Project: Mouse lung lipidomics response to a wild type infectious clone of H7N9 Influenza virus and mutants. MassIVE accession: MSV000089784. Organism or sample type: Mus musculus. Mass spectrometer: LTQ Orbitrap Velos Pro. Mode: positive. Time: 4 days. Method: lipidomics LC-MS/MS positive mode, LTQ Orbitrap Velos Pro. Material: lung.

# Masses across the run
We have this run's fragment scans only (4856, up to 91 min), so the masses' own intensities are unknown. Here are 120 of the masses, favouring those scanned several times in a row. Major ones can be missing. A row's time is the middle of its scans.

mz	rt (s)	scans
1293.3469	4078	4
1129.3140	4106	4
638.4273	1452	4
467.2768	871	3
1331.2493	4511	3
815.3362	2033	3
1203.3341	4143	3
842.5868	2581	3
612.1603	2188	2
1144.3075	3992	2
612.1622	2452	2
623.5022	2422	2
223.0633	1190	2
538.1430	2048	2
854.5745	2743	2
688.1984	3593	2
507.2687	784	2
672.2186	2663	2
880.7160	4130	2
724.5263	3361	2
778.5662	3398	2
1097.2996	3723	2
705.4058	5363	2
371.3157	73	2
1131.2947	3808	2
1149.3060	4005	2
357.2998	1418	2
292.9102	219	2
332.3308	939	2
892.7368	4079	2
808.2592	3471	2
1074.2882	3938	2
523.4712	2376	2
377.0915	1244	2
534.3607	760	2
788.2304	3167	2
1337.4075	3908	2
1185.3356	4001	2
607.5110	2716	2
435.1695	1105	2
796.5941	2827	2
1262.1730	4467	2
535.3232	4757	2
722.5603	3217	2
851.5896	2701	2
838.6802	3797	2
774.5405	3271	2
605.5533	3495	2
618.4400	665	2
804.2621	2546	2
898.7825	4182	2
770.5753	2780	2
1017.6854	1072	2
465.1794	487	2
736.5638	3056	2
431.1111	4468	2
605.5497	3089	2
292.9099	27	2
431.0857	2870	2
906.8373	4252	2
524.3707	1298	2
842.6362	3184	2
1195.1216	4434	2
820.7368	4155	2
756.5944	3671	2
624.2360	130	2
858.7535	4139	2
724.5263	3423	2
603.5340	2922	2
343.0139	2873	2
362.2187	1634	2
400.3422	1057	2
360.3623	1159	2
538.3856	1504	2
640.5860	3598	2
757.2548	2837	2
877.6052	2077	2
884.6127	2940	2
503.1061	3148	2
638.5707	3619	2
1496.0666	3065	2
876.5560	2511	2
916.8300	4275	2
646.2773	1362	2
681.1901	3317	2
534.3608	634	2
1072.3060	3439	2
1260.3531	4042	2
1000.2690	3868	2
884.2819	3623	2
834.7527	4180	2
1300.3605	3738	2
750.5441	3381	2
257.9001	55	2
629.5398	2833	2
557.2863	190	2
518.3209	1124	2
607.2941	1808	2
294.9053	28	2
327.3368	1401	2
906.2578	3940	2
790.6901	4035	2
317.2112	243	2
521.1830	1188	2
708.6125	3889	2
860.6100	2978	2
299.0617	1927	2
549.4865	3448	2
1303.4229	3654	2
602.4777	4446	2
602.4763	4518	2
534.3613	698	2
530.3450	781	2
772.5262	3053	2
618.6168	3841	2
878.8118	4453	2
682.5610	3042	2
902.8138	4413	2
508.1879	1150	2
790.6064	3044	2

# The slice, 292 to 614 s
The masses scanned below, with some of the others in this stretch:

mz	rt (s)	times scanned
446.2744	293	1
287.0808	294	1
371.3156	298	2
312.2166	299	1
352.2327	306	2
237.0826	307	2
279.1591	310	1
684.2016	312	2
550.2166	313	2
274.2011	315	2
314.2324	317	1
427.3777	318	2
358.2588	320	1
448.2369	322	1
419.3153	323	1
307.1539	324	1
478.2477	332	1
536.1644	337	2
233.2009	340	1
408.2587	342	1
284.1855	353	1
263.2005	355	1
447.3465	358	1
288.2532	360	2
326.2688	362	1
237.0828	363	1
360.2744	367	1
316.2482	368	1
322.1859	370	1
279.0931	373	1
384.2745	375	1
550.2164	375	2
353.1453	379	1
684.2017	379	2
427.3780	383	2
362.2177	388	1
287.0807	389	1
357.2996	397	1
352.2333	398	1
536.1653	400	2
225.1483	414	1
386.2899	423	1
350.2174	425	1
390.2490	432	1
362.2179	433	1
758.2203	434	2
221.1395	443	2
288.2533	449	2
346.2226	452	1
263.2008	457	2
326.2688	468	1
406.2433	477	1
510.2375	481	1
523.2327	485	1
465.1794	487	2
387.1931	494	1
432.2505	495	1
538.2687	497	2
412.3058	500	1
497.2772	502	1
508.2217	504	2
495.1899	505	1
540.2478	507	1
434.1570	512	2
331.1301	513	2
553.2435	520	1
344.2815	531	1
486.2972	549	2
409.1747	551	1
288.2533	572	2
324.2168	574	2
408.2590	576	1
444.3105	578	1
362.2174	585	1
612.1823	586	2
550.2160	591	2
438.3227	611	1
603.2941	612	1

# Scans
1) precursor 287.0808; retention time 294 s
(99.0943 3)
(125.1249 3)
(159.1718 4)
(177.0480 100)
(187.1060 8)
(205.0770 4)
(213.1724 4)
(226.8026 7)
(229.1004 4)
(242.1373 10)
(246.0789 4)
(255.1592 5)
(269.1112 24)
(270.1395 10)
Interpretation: The ion is C9H21O6P2+. This scan alone may not settle the call. Much of the strong signal is not assigned to this ion.

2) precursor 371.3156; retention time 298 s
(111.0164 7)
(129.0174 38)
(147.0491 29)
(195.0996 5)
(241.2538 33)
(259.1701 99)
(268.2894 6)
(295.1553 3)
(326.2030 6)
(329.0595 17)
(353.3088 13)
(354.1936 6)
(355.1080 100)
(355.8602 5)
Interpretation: Tentative composition C22H43O4+. Much of the strong signal is not assigned to this ion.

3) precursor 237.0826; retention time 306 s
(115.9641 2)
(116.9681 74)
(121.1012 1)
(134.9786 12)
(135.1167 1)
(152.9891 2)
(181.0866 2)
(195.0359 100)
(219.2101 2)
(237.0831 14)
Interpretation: Likely inorganic or metal-containing ion. (p = 0.93)

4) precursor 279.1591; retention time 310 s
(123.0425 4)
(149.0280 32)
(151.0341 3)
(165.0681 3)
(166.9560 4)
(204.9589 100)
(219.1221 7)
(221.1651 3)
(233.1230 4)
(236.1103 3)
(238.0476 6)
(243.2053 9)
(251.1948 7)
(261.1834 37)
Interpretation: The ion is C16H23O4+. This scan alone may not settle the call. Much of the strong signal is not assigned to this ion.

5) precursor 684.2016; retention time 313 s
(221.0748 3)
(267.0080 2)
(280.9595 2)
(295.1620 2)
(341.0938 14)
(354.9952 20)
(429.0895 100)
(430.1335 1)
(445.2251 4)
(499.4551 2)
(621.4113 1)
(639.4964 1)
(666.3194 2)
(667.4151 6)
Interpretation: Likely siloxane background ion. This scan alone may not settle the call. (p = 0.93)

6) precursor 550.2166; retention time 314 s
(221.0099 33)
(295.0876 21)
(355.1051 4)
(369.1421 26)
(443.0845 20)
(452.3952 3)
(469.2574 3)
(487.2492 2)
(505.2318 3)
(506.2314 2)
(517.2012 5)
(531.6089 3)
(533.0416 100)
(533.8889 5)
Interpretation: Likely siloxane background ion. This scan alone may not settle the call. (p = 0.93)

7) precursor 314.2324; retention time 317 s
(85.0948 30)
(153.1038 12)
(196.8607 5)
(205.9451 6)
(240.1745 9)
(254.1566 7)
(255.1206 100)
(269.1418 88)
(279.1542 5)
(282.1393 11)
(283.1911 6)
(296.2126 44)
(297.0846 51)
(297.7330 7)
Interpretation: The ion is C17H32NO4+. This scan alone may not settle the call. Much of the strong signal is not assigned to this ion.

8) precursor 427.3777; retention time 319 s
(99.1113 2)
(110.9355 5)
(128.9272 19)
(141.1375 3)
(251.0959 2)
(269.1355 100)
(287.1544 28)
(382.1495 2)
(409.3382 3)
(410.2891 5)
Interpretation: The ion is C26H51O4+. This scan alone may not settle the call. Much of the strong signal is not assigned to this ion.

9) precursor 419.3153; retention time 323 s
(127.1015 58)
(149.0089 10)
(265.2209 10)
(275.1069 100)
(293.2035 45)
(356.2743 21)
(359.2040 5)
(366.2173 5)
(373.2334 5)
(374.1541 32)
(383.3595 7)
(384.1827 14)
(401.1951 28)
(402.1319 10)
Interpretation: Tentative composition C26H43O4+. This scan alone may not settle the call. Much of the strong signal is not assigned to this ion.

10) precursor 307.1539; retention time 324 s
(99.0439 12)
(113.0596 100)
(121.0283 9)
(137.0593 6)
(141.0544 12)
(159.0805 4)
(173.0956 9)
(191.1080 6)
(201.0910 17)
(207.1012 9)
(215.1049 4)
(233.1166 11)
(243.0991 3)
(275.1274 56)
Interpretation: Tentative composition C17H23O5+. (p = 0.74).
Annotated peaks:
  99.0439 C5H7O2+
  113.0596 C6H9O2+
  121.0283 C7H5O2+
  137.0593 C8H9O2+
  141.0544 C7H9O3+
  159.0805 C11H11O+
  173.0956 C12H13O+
  201.0910 C13H13O2+
  207.1012 C12H15O3+
  233.1166 C14H17O3+
  275.1274 C16H19O4+

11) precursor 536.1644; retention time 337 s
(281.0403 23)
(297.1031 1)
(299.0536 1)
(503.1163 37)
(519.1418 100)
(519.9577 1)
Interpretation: Likely siloxane background ion. This scan alone may not settle the call. (p = 0.93)

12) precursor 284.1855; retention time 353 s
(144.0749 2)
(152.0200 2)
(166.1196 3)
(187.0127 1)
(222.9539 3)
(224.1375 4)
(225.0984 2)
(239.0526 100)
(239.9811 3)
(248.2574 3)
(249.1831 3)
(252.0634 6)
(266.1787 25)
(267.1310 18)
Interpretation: Tentative composition C15H26NO4+. This scan alone may not settle the call. Much of the strong signal is not assigned to this ion.

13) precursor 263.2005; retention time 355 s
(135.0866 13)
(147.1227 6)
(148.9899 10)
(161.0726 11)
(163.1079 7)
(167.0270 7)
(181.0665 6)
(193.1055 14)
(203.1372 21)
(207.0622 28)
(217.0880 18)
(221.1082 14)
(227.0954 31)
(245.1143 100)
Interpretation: The ion is C17H27O2+. This scan alone may not settle the call. Much of the strong signal is not assigned to this ion.

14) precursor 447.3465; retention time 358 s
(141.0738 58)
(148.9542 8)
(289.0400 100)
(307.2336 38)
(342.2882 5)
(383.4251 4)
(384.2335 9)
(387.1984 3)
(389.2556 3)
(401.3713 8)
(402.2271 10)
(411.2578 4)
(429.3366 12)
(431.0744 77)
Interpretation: Tentative composition C28H47O4+. Much of the strong signal is not assigned to this ion.

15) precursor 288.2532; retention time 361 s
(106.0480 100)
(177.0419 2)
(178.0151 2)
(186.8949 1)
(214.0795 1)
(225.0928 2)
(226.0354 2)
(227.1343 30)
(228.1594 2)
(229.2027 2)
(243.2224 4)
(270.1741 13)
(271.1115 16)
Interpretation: Tentative composition C16H34NO3+. Much of the strong signal is not assigned to this ion.

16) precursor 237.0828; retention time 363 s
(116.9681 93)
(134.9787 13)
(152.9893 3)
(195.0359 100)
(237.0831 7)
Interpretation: Likely inorganic or metal-containing ion. (p = 0.93)

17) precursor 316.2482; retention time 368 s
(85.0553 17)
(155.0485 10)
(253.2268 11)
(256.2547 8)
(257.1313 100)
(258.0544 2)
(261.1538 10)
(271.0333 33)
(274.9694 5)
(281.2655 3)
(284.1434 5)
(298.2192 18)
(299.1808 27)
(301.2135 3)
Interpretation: Tentative composition C17H34NO4+. This scan alone may not settle the call. Much of the strong signal is not assigned to this ion.

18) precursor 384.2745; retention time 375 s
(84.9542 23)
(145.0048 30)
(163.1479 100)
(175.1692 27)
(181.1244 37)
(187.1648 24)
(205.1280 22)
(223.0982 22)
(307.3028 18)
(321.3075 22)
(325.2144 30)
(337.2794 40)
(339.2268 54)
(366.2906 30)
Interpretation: Tentative composition C21H38NO5+.

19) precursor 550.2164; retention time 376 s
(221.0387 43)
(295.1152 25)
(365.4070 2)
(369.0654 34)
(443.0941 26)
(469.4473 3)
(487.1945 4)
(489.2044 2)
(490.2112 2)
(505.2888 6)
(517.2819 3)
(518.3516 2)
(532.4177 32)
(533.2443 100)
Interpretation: Likely siloxane background ion. This scan alone may not settle the call. (p = 0.93)

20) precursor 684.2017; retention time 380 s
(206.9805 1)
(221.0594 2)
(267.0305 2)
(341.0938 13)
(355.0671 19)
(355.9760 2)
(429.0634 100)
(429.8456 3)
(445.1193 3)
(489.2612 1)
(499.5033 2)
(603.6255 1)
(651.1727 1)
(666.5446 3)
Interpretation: Likely siloxane background ion. This scan alone may not settle the call. (p = 0.93)

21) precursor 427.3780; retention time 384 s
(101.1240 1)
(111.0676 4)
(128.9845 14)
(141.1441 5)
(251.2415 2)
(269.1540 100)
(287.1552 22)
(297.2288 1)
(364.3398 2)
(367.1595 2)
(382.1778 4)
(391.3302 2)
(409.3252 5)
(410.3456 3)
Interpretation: The ion is C26H51O4+. This scan alone may not settle the call. Much of the strong signal is not assigned to this ion.

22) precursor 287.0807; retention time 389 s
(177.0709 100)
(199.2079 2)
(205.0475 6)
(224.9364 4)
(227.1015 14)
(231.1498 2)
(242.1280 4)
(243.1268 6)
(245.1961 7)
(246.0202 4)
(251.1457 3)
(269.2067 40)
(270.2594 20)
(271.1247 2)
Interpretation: Tentative composition C9H21O6P2+. Much of the strong signal is not assigned to this ion.

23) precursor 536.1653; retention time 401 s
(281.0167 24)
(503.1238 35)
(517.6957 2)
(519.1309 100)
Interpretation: Likely siloxane background ion. This scan alone may not settle the call. (p = 0.93)

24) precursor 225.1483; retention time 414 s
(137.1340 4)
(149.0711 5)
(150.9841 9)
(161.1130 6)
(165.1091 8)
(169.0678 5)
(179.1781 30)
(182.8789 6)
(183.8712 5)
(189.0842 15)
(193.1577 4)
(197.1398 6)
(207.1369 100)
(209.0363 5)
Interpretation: Tentative composition C13H21O3+.

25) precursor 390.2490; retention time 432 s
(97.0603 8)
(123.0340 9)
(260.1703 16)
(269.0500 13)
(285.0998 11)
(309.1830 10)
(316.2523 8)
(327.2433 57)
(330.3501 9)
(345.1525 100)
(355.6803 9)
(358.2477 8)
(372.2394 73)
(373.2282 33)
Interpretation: Precursor loses H2O to 372.2394.

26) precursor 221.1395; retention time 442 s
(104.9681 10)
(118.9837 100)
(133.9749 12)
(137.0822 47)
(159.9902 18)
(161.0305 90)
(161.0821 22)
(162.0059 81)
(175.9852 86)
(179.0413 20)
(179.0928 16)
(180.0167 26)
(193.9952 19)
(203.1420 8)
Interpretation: Precursor loses C3H6 to 179.0928. By mass alone: 161.0821 C8H9N4+, 137.0822 C6H9N4+.

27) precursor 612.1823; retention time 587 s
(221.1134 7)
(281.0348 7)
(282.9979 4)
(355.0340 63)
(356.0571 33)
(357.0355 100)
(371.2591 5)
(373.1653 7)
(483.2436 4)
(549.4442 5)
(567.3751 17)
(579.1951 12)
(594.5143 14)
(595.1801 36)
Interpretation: Likely siloxane background ion. This scan alone may not settle the call. (p = 0.86)

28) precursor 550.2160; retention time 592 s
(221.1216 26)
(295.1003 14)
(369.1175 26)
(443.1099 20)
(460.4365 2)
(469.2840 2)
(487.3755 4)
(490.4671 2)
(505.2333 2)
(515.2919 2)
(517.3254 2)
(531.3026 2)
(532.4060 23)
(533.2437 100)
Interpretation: Likely siloxane background ion. This scan alone may not settle the call. (p = 0.93)

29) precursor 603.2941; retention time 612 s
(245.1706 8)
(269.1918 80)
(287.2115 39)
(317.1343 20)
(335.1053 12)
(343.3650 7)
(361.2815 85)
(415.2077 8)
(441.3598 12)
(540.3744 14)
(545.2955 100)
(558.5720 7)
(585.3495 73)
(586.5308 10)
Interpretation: Formula candidates: C32H42F3N4O2S+ 0.08.

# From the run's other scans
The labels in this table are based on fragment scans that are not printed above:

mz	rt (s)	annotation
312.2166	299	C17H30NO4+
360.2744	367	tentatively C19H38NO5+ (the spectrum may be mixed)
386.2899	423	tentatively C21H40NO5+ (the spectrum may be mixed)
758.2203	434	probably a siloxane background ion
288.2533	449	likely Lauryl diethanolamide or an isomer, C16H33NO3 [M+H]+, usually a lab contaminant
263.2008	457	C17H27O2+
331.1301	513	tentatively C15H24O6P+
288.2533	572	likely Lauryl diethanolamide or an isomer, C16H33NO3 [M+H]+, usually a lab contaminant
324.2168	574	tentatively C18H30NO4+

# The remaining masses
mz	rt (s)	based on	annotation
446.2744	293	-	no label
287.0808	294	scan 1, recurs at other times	probably C9H21O6P2+ (the spectrum may be mixed) (perhaps background, or a peak's tail)
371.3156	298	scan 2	tentatively C22H43O4+ (the spectrum may be mixed)
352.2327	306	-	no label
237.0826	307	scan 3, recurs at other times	probably an inorganic or metal-containing ion (perhaps background, or a peak's tail)
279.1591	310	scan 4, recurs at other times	probably C16H23O4+ (the spectrum may be mixed) (perhaps background, or a peak's tail)
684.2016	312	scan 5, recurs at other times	probably a siloxane background ion (perhaps background, or a peak's tail)
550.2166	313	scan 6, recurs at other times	probably a siloxane background ion (perhaps background, or a peak's tail)
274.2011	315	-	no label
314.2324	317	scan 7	probably C17H32NO4+ (the spectrum may be mixed)
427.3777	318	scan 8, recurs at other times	probably C26H51O4+ (the spectrum may be mixed) (perhaps background, or a peak's tail)
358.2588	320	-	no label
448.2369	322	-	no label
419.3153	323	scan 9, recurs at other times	tentatively C26H43O4+ (the spectrum may be mixed) (perhaps background, or a peak's tail)
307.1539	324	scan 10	tentatively C17H23O5+
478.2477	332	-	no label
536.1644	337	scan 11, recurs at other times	probably a siloxane background ion (perhaps background, or a peak's tail)
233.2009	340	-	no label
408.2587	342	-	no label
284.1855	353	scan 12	tentatively C15H26NO4+ (the spectrum may be mixed)
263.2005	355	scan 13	probably C17H27O2+ (the spectrum may be mixed)
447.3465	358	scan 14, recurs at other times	tentatively C28H47O4+ (the spectrum may be mixed) (perhaps background, or a peak's tail)
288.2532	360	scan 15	tentatively C16H34NO3+ (the spectrum may be mixed)
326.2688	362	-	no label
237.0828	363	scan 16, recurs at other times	probably an inorganic or metal-containing ion (perhaps background, or a peak's tail)
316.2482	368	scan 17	tentatively C17H34NO4+ (the spectrum may be mixed)
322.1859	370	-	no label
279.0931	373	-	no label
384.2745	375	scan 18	tentatively C21H38NO5+
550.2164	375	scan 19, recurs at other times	probably a siloxane background ion (perhaps background, or a peak's tail)
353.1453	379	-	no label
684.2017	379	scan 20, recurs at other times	probably a siloxane background ion (perhaps background, or a peak's tail)
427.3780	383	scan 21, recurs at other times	probably C26H51O4+ (the spectrum may be mixed) (perhaps background, or a peak's tail)
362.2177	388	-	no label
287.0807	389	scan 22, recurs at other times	tentatively C9H21O6P2+ (the spectrum may be mixed) (perhaps background, or a peak's tail)
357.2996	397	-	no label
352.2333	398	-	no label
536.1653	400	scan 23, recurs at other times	probably a siloxane background ion (perhaps background, or a peak's tail)
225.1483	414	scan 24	tentatively C13H21O3+
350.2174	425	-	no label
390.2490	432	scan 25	no label
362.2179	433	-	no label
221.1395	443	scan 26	no label
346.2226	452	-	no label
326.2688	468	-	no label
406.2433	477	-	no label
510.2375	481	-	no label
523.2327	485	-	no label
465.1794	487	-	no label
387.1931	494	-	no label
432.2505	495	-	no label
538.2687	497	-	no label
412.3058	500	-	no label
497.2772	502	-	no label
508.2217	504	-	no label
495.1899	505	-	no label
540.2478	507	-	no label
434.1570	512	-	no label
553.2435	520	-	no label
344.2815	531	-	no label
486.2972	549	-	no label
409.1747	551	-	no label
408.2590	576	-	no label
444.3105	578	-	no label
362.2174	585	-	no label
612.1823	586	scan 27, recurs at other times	probably a siloxane background ion (perhaps background, or a peak's tail)
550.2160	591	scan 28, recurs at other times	probably a siloxane background ion (perhaps background, or a peak's tail)
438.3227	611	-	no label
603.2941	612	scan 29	no label